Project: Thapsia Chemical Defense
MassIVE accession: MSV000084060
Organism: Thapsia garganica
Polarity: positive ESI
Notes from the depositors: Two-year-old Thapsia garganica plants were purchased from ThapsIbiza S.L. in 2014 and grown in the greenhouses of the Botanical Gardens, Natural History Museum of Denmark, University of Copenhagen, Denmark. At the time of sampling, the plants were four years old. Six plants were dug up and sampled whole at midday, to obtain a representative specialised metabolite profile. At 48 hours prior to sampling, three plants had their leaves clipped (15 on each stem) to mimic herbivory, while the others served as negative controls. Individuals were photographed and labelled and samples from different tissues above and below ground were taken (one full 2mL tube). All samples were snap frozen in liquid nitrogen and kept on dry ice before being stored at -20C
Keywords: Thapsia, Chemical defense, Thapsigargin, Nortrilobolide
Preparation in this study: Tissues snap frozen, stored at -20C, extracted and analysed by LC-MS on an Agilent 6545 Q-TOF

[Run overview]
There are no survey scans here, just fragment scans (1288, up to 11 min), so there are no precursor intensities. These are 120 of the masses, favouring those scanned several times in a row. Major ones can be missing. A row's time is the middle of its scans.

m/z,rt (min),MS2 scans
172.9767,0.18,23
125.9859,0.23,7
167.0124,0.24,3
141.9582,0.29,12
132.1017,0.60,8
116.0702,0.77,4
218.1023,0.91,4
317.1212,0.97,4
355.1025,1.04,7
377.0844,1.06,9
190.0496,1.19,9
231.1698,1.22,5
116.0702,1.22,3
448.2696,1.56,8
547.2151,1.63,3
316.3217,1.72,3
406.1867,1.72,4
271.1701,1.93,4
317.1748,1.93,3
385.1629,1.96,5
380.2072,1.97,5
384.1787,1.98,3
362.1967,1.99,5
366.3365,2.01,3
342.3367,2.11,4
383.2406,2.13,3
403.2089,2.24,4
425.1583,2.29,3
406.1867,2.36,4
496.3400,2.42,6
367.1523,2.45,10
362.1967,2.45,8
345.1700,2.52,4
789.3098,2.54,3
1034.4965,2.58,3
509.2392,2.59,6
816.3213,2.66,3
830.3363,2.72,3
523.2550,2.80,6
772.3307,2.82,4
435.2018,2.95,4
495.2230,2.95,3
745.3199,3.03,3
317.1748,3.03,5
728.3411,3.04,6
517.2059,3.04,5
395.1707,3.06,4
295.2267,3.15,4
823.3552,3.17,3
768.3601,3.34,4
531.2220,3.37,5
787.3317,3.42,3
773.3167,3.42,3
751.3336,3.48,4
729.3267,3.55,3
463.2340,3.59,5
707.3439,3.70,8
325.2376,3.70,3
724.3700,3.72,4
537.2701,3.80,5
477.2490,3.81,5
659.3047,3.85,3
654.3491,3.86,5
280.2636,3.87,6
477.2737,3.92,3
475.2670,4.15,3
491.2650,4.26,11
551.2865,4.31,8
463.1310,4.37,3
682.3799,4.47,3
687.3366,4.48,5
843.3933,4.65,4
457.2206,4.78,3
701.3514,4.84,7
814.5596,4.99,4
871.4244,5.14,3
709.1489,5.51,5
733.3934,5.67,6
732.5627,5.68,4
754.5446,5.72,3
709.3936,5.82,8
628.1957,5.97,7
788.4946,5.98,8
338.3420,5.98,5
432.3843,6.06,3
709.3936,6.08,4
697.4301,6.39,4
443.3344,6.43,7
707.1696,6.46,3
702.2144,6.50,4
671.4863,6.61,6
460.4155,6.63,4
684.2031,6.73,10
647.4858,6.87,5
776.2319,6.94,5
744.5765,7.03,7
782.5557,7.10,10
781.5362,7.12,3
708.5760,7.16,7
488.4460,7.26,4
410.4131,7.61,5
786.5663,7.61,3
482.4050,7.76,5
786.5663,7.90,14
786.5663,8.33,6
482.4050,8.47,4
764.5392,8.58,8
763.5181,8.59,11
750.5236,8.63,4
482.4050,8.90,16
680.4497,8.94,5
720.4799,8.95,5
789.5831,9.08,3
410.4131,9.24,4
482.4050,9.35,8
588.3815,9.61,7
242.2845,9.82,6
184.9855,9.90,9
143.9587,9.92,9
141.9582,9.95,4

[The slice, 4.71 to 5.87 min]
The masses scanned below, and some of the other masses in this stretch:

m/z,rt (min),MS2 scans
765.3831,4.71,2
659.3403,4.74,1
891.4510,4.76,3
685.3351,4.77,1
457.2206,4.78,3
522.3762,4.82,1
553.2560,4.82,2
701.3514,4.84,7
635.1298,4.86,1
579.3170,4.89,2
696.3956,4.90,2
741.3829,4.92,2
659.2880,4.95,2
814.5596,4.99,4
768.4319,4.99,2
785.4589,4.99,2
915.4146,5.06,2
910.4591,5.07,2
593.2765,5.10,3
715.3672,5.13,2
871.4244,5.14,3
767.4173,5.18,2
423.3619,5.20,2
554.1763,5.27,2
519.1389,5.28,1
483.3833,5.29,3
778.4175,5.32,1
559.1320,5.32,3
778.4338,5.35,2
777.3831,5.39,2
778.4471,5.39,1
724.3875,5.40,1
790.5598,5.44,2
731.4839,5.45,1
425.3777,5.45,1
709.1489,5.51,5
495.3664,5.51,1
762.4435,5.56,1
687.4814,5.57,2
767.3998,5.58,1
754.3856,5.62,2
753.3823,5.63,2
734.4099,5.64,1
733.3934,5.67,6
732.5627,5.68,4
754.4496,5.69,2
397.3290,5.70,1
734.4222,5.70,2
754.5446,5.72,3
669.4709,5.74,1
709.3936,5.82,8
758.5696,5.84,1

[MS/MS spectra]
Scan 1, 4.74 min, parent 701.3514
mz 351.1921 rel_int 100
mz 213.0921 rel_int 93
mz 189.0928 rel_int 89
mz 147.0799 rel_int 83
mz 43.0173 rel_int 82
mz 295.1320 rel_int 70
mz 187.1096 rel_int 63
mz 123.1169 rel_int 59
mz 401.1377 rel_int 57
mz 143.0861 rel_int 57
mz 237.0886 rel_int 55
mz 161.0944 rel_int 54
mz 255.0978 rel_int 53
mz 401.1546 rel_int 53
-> Ion C36H54NaO12+, likely [M+Na]+ of C36H54O12; structure open. Class: Carboxylic acids and derivatives. A better scan would help confirm this.
Annotated peaks:
401.1546 C20H26NaO7+
401.1377 C16H26NaO10+
295.1320 C19H19O3+
255.0978 C14H16NaO3+
161.0944 C11H13O+
147.0799 C10H11O+
123.1169 C9H15+
43.0173 C2H3O+

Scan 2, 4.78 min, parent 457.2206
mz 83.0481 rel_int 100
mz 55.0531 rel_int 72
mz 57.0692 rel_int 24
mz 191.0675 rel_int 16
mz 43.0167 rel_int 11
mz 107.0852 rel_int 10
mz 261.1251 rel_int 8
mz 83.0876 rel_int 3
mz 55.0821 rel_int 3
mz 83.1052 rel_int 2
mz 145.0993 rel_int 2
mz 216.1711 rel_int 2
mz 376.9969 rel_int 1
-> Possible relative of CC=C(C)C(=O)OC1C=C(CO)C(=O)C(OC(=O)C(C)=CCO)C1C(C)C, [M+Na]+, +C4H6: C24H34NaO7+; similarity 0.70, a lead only. Tentative formulas, best first: C24H34NaO7+ 0.16. Fragments with one fitting formula: 107.0852 C8H11+, 57.0692 C4H9+, 55.0531 C4H7+, 43.0167 C2H3O+.

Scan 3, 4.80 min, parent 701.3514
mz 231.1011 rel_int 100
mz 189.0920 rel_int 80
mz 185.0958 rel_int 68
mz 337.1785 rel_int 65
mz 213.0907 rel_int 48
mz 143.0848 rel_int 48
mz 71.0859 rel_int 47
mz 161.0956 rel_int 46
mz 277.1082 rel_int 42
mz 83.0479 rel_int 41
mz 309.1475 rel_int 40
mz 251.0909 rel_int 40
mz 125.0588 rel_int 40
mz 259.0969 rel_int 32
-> Ion C36H54NaO12+, likely [M+Na]+ of C36H54O12; structure open. A better scan would help confirm this.
Annotated peaks:
337.1785 C22H25O3+
309.1475 C20H21O3+
259.0969 C15H15O4+
251.0909 C13H15O5+
231.1011 C14H15O3+
213.0907 C14H13O2+
185.0958 C13H13O+
161.0956 C11H13O+
143.0848 C11H11+
125.0588 C7H9O2+
83.0479 C5H7O+
71.0859 C5H11+
Candidates for C36H54O12 [M+Na]+, with the chance of each:
CC=C(C)C(=O)OC1C(C)=C2C(C1OC(=O)CCCCC(C)CC)C(C)(OC(C)=O)CC(OC(=O)C(C)CC)C1(O)C2OC(=O)C1(C)O: 6%
CC=C(C)C(=O)OC1C(C)=C2C(C1OC(=O)CCCCCCC)C(C)(OC(C)=O)CC(O)C1(OC(=O)CCCCC)C2OC(=O)C1(C)O: 6%
CC=C(C)C(=O)OC1C(C)=C2C(C1OC(=O)CCCCCCC)C(C)(OC(=O)CCC)CC(OC(=O)CCC)C1(O)C2OC(=O)C1(C)O: 4%
none of these: 84%

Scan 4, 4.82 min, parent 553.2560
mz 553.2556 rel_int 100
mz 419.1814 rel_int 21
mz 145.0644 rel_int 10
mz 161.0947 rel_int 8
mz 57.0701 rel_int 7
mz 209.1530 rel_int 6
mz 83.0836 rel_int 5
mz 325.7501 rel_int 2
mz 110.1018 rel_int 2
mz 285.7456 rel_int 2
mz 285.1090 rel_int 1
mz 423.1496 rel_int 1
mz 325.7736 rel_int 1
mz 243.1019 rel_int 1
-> Ion C33H38NaO6+, likely [M+Na]+ of C33H38O6; structure open. This ion alone may not settle the call.
Annotated peaks:
553.2556 C33H38NaO6+ precursor
209.1530 C13H21O2+
161.0947 C11H13O+
145.0644 C10H9O+
57.0701 C4H9+

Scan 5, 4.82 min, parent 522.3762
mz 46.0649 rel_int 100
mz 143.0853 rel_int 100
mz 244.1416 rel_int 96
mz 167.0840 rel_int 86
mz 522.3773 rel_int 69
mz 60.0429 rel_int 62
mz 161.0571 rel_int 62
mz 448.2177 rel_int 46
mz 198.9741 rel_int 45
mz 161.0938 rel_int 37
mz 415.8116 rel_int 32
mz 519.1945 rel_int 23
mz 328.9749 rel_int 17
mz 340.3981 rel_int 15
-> Fragments with one fitting formula: 143.0853 C11H11+, 46.0649 C2H8N+.

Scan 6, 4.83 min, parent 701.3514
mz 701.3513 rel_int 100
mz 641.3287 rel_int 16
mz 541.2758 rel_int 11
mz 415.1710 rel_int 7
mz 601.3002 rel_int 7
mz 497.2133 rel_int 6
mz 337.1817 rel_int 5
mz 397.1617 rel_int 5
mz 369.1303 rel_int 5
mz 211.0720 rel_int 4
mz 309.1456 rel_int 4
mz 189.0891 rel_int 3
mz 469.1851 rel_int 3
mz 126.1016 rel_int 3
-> Tentative composition C36H54NaO12+.
Annotated peaks:
701.3513 C36H54NaO12+ precursor
601.3002 C33H45O10+
497.2133 C26H34NaO8+
211.0720 C12H12NaO2+
189.0891 C12H13O2+

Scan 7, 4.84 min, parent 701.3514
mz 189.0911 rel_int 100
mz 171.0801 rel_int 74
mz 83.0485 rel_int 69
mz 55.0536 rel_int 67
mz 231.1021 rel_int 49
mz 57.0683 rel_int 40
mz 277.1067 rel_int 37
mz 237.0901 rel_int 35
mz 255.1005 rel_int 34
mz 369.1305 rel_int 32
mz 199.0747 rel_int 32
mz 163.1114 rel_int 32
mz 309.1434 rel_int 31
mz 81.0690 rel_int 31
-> Tentative composition C36H54NaO12+. A better scan would help confirm this.
Annotated peaks:
309.1434 C18H22NaO3+
277.1067 C15H17O5+
255.1005 C16H15O3+
237.0901 C16H13O2+
199.0747 C13H11O2+
189.0911 C12H13O2+
171.0801 C12H11O+
163.1114 C11H15O+
83.0485 C5H7O+
81.0690 C6H9+
55.0536 C4H7+

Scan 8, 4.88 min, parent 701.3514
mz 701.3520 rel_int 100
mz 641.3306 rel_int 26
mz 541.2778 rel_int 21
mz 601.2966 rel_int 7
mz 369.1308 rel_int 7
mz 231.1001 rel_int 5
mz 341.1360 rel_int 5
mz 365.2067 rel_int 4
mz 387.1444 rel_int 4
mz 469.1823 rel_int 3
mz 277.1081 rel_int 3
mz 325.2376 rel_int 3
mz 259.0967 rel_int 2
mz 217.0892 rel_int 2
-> Ion C36H54NaO12+, likely [M+Na]+ of C36H54O12; structure open.
Annotated peaks:
701.3520 C36H54NaO12+ precursor
469.1823 C24H30NaO8+
387.1444 C21H23O7+
365.2067 C22H30NaO3+
325.2376 C19H33O4+
259.0967 C15H15O4+
231.1001 C14H15O3+
Candidates for C36H54O12 [M+Na]+, with the chance of each:
CC=C(C)C(=O)OC1C(C)=C2C(C1OC(=O)CCCCCCCCC)C(C)(OC(C)=O)CC(OC(=O)CCC)C1(O)C2OC(=O)C1(C)O (in silico): 11%
CC=C(C)C(=O)OC1C(C)=C2C(C1OC(=O)CCCCCCC)C(C)(OC(=O)CCC)CC(OC(=O)CCC)C1(O)C2OC(=O)C1(C)O: 9%
CC=C(C)C(=O)OC1C(C)=C2C(C1OC(=O)CCCCC(C)CC)C(C)(OC(C)=O)CC(OC(=O)C(C)CC)C1(O)C2OC(=O)C1(C)O: 6%
none of these: 74%

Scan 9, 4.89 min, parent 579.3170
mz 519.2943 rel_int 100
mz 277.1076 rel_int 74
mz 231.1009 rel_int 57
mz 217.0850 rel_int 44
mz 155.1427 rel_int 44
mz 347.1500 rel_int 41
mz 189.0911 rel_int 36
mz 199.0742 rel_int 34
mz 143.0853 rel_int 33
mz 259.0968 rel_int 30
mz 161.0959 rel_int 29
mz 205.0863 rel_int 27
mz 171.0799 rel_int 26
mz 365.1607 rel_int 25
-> Ion C31H47O10+, likely [M+H]+ of C31H46O10; structure open.
Annotated peaks:
519.2943 C29H43O8+ (loss of C2H4O2)
277.1076 C15H17O5+
259.0968 C15H15O4+
231.1009 C14H15O3+
217.0850 C13H13O3+
205.0863 C12H13O3+
199.0742 C13H11O2+
189.0911 C12H13O2+
171.0799 C12H11O+
161.0959 C11H13O+
155.1427 C10H19O+
143.0853 C11H11+

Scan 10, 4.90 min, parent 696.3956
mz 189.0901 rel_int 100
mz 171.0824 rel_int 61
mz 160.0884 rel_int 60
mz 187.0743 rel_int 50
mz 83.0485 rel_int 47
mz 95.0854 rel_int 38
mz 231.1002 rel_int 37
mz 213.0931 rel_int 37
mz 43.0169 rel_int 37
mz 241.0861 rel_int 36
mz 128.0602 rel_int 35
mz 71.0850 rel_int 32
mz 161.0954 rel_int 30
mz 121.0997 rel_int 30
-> Elutes with scan 1, and the two masses fit one molecule, C36H54O12, as [M+Na]+ there and [M+NH4]+ here. That would make the ion C36H58NO12+.
Annotated peaks:
241.0861 C15H13O3+
231.1002 C14H15O3+
189.0901 C12H13O2+
187.0743 C12H11O2+
161.0954 C11H13O+
160.0884 C11H12O+•
121.0997 C9H13+
95.0854 C7H11+
83.0485 C5H7O+
71.0850 C5H11+
43.0169 C2H3O+

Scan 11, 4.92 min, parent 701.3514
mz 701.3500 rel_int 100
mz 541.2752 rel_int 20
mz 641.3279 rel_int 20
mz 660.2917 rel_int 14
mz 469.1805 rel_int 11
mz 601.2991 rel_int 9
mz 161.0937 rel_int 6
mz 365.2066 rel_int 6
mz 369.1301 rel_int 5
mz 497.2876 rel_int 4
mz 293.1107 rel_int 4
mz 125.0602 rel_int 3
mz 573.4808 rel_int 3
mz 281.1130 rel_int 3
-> Ion C36H54NaO12+, likely [M+Na]+ of C36H54O12; structure open.
Annotated peaks:
701.3500 C36H54NaO12+ precursor
469.1805 C24H30NaO8+
365.2066 C22H30NaO3+
281.1130 C16H18NaO3+
161.0937 C9H14NaO+
125.0602 C7H9O2+
Candidates for C36H54O12 [M+Na]+, with the chance of each:
CC=C(C)C(=O)OC1C(C)=C2C(C1OC(=O)CCCCCCCCC)C(C)(OC(C)=O)CC(OC(=O)CCC)C1(O)C2OC(=O)C1(C)O (in silico): 11%
CC=C(C)C(=O)OC1C(C)=C2C(C1OC(=O)CCCCCCC)C(C)(OC(=O)CCC)CC(OC(=O)CCC)C1(O)C2OC(=O)C1(C)O: 9%
CC=C(C)C(=O)OC1C(C)=C2C(C1OC(=O)CCCCC(C)CC)C(C)(OC(C)=O)CC(OC(=O)C(C)CC)C1(O)C2OC(=O)C1(C)O: 6%
none of these: 74%

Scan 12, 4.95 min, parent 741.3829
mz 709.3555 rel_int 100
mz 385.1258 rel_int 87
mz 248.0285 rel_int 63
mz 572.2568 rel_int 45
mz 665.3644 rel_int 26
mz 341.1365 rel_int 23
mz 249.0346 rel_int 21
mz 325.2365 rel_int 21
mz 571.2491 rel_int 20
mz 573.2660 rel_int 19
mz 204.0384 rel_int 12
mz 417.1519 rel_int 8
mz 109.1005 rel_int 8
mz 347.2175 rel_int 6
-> Tentative composition C39H58NaO12+.
Annotated peaks:
709.3555 C38H54NaO11+ (loss of CH4O)
347.2175 C19H32NaO4+
325.2365 C19H33O4+
248.0285 C10H9NaO6+•
204.0384 C9H9NaO4+•
109.1005 C8H13+

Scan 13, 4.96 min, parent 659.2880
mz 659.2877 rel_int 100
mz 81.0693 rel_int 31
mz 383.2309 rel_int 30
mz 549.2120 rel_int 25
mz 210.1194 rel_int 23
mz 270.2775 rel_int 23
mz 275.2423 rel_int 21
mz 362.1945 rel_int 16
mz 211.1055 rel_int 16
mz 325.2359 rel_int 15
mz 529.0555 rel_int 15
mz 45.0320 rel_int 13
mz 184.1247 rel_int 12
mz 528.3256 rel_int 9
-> Tentatively CC(C)(C)c1ccc(OP2(=O)OCC3(CO2)COP(=O)(Oc2ccc(C(C)(C)C)cc2C(C)(C)C)OC3)c(C(C)(C)C)c1 (C33H50O8P2, [M+Na]+). This ion alone may not settle the call.
Annotated peaks:
659.2877 C33H50NaO8P2+ precursor
325.2359 C19H33O4+
184.1247 C14H16+•
81.0693 C6H9+

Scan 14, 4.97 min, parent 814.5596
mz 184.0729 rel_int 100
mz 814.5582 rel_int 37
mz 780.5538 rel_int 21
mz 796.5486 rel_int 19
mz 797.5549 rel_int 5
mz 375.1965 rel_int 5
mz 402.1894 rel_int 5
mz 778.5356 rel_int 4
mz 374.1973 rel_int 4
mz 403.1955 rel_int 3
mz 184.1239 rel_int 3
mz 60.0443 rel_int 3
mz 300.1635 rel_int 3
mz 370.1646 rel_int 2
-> Tentative composition C44H81NO10P+. Class: Glycerophospholipids.
Annotated peaks:
814.5582 C44H81NO10P+ precursor
796.5486 C44H79NO9P+ (loss of H2O)
184.0729 C5H15NO4P+

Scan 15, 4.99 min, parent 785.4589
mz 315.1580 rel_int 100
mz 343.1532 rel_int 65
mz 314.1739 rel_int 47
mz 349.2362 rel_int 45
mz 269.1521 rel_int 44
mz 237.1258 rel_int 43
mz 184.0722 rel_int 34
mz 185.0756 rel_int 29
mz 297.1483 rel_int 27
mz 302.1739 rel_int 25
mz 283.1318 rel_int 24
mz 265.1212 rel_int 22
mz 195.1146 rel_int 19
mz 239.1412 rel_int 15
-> No annotation.

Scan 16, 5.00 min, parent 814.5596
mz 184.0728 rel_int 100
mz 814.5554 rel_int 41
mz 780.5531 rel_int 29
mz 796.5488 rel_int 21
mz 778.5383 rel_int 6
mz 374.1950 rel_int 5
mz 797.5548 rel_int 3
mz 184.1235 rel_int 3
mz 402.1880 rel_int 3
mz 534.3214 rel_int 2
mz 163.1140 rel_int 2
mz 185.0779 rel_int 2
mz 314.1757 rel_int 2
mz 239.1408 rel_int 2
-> Tentative composition C44H81NO10P+. Class: Glycerophospholipids.
Annotated peaks:
814.5554 C44H81NO10P+ precursor
796.5488 C44H79NO9P+ (loss of H2O)
778.5383 C44H77NO8P+ (loss of 2 H2O)
374.1950 C21H28NO5+
184.0728 C5H15NO4P+

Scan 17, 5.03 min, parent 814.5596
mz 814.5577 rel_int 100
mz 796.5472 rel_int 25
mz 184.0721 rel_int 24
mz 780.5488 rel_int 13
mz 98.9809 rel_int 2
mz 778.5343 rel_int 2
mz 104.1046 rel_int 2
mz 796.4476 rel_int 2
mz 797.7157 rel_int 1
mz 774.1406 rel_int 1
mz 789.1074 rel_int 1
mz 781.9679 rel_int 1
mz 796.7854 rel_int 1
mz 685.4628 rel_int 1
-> Tentative composition C44H81NO10P+. Class: Glycerophospholipids.
Annotated peaks:
814.5577 C44H81NO10P+ precursor
796.5472 C44H79NO9P+ (loss of H2O)
778.5343 C44H77NO8P+ (loss of 2 H2O)
184.0721 C5H15NO4P+

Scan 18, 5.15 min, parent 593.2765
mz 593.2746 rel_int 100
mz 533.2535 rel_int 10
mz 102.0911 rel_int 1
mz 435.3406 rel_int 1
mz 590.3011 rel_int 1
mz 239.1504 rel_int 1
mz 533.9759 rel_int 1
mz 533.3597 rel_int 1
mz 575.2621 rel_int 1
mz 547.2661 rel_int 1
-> Tentative composition C35H37N4O5+.
Annotated peaks:
593.2746 C35H37N4O5+ precursor
575.2621 C35H35N4O4+ (loss of H2O)
547.2661 C34H35N4O3+ (loss of CH2O2)
533.2535 C33H33N4O3+ (loss of C2H4O2)
102.0911 C5H12NO+

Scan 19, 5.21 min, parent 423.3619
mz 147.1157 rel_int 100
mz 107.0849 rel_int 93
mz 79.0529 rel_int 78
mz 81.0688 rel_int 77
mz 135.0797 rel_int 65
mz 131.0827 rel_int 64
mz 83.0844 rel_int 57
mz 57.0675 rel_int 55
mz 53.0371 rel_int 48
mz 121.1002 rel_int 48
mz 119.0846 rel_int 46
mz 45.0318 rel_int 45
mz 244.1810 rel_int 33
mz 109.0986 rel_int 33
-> Tentative composition C30H47O+.
Annotated peaks:
244.1810 C17H24O+•
147.1157 C11H15+
135.0797 C9H11O+
121.1002 C9H13+
119.0846 C9H11+
107.0849 C8H11+
83.0844 C6H11+
81.0688 C6H9+
79.0529 C6H7+

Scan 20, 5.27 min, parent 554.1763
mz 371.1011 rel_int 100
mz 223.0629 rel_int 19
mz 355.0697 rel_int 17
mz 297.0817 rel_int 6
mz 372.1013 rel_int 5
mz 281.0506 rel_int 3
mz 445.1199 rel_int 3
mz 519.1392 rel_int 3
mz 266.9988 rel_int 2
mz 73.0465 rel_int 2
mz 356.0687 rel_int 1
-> Likely siloxane background ion.

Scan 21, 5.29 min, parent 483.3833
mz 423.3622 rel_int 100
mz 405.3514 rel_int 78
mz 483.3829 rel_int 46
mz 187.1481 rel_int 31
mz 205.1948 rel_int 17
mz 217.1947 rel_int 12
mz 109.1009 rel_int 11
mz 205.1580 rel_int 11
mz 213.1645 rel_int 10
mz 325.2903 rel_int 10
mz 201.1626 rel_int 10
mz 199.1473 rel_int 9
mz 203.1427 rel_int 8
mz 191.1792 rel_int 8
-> Ion C32H51O3+, likely [M+H]+ of C32H50O3; structure open. Class: Prenol lipids. A better scan would help confirm this.
Annotated peaks:
483.3829 C32H51O3+ precursor
423.3622 C30H47O+ (loss of C2H4O2)
405.3514 C30H45+ (loss of C2H6O3)
217.1947 C16H25+
205.1948 C15H25+
205.1580 C14H21O+
203.1427 C14H19O+
201.1626 C15H21+
199.1473 C15H19+
191.1792 C14H23+
187.1481 C14H19+
109.1009 C8H13+

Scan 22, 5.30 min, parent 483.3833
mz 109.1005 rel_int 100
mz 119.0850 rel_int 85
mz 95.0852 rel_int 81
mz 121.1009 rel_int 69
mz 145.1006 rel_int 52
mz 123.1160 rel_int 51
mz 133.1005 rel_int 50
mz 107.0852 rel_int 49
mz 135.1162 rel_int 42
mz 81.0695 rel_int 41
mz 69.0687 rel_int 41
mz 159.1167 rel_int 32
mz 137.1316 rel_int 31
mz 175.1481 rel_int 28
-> Ion formula C32H51O3+; adduct and structure open. Class: Prenol lipids.
Annotated peaks:
175.1481 C13H19+
159.1167 C12H15+
145.1006 C11H13+
137.1316 C10H17+
135.1162 C10H15+
133.1005 C10H13+
123.1160 C9H15+
121.1009 C9H13+
119.0850 C9H11+
109.1005 C8H13+
107.0852 C8H11+
95.0852 C7H11+
81.0695 C6H9+
69.0687 C5H9+

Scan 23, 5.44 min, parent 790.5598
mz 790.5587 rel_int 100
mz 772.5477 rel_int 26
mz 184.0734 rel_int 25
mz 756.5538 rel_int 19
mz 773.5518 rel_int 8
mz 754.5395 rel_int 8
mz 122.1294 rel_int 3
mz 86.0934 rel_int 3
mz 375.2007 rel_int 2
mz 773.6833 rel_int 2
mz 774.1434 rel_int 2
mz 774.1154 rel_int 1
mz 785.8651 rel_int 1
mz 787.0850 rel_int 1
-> Tentative composition C42H81NO10P+.
Annotated peaks:
790.5587 C42H81NO10P+ precursor
772.5477 C42H79NO9P+ (loss of H2O)
184.0734 C5H15NO4P+

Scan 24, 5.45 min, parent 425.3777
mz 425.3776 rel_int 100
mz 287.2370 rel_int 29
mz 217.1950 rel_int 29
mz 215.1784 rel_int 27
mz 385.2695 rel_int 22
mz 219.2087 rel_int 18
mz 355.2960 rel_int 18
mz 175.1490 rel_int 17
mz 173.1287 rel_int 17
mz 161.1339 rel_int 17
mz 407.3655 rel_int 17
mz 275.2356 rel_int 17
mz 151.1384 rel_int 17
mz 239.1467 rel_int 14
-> Ion formula C30H49O+; adduct and structure open.
Annotated peaks:
425.3776 C30H49O+ precursor
407.3655 C30H47+ (loss of H2O)
355.2960 C25H39O+ (loss of C5H10)
287.2370 C20H31O+ (loss of C10H18)
275.2356 C19H31O+ (loss of C11H18)
219.2087 C16H27+
217.1950 C16H25+
215.1784 C16H23+
Candidates, with the chance of each:
CC1=CCC2(C)C(=O)CC3(C)C(CCC4C5(C)CCCC(C)(C)C5CCC43C)C2C1C as [M+H]+: 13%
C=C(C)C1CCCC2=CCC3(C)C(CCC4C5(C)CCC(O)C(C)(C)C5CCC43C)C21 as [M+H]+: 5%
Faradiol, CC1=CCC2(C)C(O)CC3(C)C(CCC4C5(C)CCC(O)C(C)(C)C5CCC43C)C2C1C as [M+H-H2O]+: 5%
none of these: 77%

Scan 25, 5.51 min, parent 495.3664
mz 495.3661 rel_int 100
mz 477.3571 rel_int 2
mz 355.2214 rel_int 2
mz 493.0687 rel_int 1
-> Tentatively 28-homobrassinolide, CCC(C(C)C)C(O)C(O)C(C)C1CCC2C3COC(=O)C4CC(O)C(O)CC4(C)C3CCC12C (C29H50O6, [M+H]+).

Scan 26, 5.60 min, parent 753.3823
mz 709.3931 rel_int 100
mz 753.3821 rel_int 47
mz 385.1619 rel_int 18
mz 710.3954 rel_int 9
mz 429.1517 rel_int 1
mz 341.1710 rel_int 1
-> Tentative formulas, best first: C42H57O12+ 0.15. Precursor loses CO2 to 709.3931.

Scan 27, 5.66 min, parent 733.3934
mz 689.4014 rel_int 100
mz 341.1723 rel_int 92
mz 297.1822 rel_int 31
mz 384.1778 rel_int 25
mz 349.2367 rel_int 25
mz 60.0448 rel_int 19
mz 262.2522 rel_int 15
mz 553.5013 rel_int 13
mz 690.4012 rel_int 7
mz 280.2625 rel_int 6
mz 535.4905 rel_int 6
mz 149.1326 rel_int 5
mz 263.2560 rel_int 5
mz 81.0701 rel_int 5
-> Precursor loses CO2 to 689.4014. Fragments with one fitting formula: 149.1326 C11H17+, 60.0448 C2H6NO+.

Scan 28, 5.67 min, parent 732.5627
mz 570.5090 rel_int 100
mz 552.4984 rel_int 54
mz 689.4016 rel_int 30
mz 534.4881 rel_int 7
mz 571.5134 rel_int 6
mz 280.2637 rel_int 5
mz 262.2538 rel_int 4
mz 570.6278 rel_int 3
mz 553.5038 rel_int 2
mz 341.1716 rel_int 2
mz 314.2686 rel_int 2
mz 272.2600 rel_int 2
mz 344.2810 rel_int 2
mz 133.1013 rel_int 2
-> Tentatively the lipid HexCer 34:1;O4 (C40H77NO10, [M+H]+).
Annotated peaks:
570.5090 C34H68NO5+ (loss of C6H10O5)
552.4984 C34H66NO4+ (loss of C6H12O6)
534.4881 C34H64NO3+ (loss of C6H14O7)
280.2637 C18H34NO+

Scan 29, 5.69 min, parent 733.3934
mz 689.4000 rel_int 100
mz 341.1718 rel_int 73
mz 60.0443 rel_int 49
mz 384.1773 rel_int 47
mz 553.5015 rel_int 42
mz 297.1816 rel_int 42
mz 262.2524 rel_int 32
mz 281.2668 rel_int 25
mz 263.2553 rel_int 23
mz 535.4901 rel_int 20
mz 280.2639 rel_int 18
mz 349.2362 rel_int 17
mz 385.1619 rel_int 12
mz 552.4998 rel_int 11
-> Precursor loses CO2 to 689.4000. Fragments with one fitting formula: 60.0443 C2H6NO+.

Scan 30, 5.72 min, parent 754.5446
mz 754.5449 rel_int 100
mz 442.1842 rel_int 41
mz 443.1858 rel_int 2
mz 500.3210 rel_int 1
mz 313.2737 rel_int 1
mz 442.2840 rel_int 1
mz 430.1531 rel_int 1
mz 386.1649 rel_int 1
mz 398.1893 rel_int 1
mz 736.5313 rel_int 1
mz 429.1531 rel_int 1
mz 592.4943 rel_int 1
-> Comes out with scan 28, and the two masses fit one molecule, C40H77NO10, as [M+H]+ there and [M+Na]+ here. That would make the ion C40H77NNaO10+.

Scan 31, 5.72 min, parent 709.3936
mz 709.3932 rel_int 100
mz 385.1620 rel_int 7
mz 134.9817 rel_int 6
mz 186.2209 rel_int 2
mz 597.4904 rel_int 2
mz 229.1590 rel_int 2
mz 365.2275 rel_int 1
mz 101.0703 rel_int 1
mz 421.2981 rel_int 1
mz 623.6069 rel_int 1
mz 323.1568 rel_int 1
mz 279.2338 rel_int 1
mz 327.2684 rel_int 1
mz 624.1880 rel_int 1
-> Fragments with one fitting formula: 101.0703 C4H9N2O+.

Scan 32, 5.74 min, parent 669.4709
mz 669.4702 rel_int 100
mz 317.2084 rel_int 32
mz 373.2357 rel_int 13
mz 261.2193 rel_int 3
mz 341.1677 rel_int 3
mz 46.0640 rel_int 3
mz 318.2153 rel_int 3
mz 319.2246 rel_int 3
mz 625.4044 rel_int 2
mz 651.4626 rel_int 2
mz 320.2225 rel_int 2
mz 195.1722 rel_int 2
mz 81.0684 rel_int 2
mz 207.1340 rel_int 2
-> Ion C35H58FN10O2+; neutral C35H57FN10O2, RDBE 12; structure open.
Annotated peaks:
669.4702 C35H58FN10O2+ precursor
651.4626 C35H56FN10O+ (loss of H2O)
625.4044 C32H50FN10O2+ (loss of C3H8)
341.1677 C25H22F+
320.2225 C17H27FN5+
207.1340 C9H15N6+
46.0640 C2H8N+

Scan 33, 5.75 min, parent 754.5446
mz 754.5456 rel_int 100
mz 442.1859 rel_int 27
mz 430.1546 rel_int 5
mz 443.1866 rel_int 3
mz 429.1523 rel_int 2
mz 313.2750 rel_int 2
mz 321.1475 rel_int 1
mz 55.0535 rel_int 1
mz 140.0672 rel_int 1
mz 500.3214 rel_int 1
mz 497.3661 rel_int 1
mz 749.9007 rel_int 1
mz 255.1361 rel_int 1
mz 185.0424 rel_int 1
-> Elutes with scan 28, and together they fit one molecule, C40H77NO10, as [M+H]+ there and [M+Na]+ here. The ion is then C40H77NNaO10+.

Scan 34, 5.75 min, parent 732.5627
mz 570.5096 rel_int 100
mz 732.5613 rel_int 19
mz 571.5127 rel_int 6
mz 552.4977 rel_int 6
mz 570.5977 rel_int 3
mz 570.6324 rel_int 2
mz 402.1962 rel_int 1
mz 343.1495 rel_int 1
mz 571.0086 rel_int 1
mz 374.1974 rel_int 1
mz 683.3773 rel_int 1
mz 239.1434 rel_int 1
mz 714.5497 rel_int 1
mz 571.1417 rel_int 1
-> [M+H]+ of HexCer 34:1;O4, C40H77NO10.
Annotated peaks:
732.5613 C40H78NO10+ precursor
570.5096 C34H68NO5+ (loss of C6H10O5)
552.4977 C34H66NO4+ (loss of C6H12O6)

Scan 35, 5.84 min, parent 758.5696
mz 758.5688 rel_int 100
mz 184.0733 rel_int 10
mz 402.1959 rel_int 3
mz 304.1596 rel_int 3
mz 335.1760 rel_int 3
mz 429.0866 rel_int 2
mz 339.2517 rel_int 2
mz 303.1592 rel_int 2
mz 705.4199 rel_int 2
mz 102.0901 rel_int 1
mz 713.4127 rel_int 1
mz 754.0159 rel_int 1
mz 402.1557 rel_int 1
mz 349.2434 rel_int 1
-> phosphatidylcholine; PC 34:2; C42H80NO8P; [M+H]+.
Annotated peaks:
758.5688 C42H81NO8P+ precursor
339.2517 C20H35O4+
303.1592 C18H23O4+
184.0733 C5H15NO4P+
102.0901 C5H12NO+

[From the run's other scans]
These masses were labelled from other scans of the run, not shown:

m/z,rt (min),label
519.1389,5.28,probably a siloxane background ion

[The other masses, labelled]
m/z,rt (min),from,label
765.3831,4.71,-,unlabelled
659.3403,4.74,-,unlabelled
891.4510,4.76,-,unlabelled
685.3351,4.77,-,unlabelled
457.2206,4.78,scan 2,unlabelled
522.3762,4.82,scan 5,unlabelled
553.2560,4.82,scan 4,probably C33H38O6 [M+Na]+
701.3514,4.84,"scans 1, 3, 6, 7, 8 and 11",probably C36H54O12 [M+Na]+
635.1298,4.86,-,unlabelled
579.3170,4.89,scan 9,probably C31H46O10 [M+H]+
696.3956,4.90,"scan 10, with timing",probably [M+NH4]+ of the molecule that gives 701.3514 (C36H54O12)
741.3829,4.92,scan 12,tentatively C39H58NaO12+
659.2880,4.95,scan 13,"tentatively CC(C)(C)c1ccc(OP2(=O)OCC3(CO2)COP(=O)(Oc2ccc(C(C)(C)C)cc2C(C)(C)C)OC3)c(C(C)(C)C)c1, C33H50O8P2 [M+Na]+, usually a lab contaminant"
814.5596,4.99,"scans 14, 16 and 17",tentatively C44H81NO10P+
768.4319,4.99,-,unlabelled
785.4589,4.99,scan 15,unlabelled
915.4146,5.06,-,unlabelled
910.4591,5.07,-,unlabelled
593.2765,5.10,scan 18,tentatively C35H37N4O5+
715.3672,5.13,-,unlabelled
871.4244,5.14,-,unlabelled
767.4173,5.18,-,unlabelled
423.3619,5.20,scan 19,tentatively C30H47O+
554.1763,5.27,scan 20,probably a siloxane background ion
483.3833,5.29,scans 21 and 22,probably C32H50O3 [M+H]+
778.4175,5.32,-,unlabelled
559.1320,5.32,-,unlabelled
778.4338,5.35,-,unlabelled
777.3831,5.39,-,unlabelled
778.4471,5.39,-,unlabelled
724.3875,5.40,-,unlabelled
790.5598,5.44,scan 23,tentatively C42H81NO10P+
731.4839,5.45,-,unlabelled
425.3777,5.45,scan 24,C30H49O+
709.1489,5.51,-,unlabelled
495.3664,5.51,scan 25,"tentatively 28-homobrassinolide, C29H50O6 [M+H]+"
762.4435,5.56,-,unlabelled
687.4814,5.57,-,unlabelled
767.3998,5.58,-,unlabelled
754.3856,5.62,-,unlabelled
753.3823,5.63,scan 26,unlabelled
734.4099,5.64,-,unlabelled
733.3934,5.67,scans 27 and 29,unlabelled
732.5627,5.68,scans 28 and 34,"HexCer 34:1;O4, C40H77NO10 [M+H]+"
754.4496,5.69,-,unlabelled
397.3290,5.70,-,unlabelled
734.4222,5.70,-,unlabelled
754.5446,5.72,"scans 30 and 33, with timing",probably [M+Na]+ of the molecule that gives 732.5627 (HexCer 34:1;O4)
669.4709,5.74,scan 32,C35H58FN10O2+
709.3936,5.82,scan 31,unlabelled
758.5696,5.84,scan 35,"PC 34:2, C42H80NO8P [M+H]+"

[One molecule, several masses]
- At 4.84 min, 2 masses probably come from one molecule, C36H54O12: 701.3514 [M+Na]+ and 696.3956 [M+NH4]+.
- At 5.68 min, 2 masses probably come from one molecule, HexCer 34:1;O4 (C40H77NO10): 732.5627 [M+H]+ and 754.5446 [M+Na]+.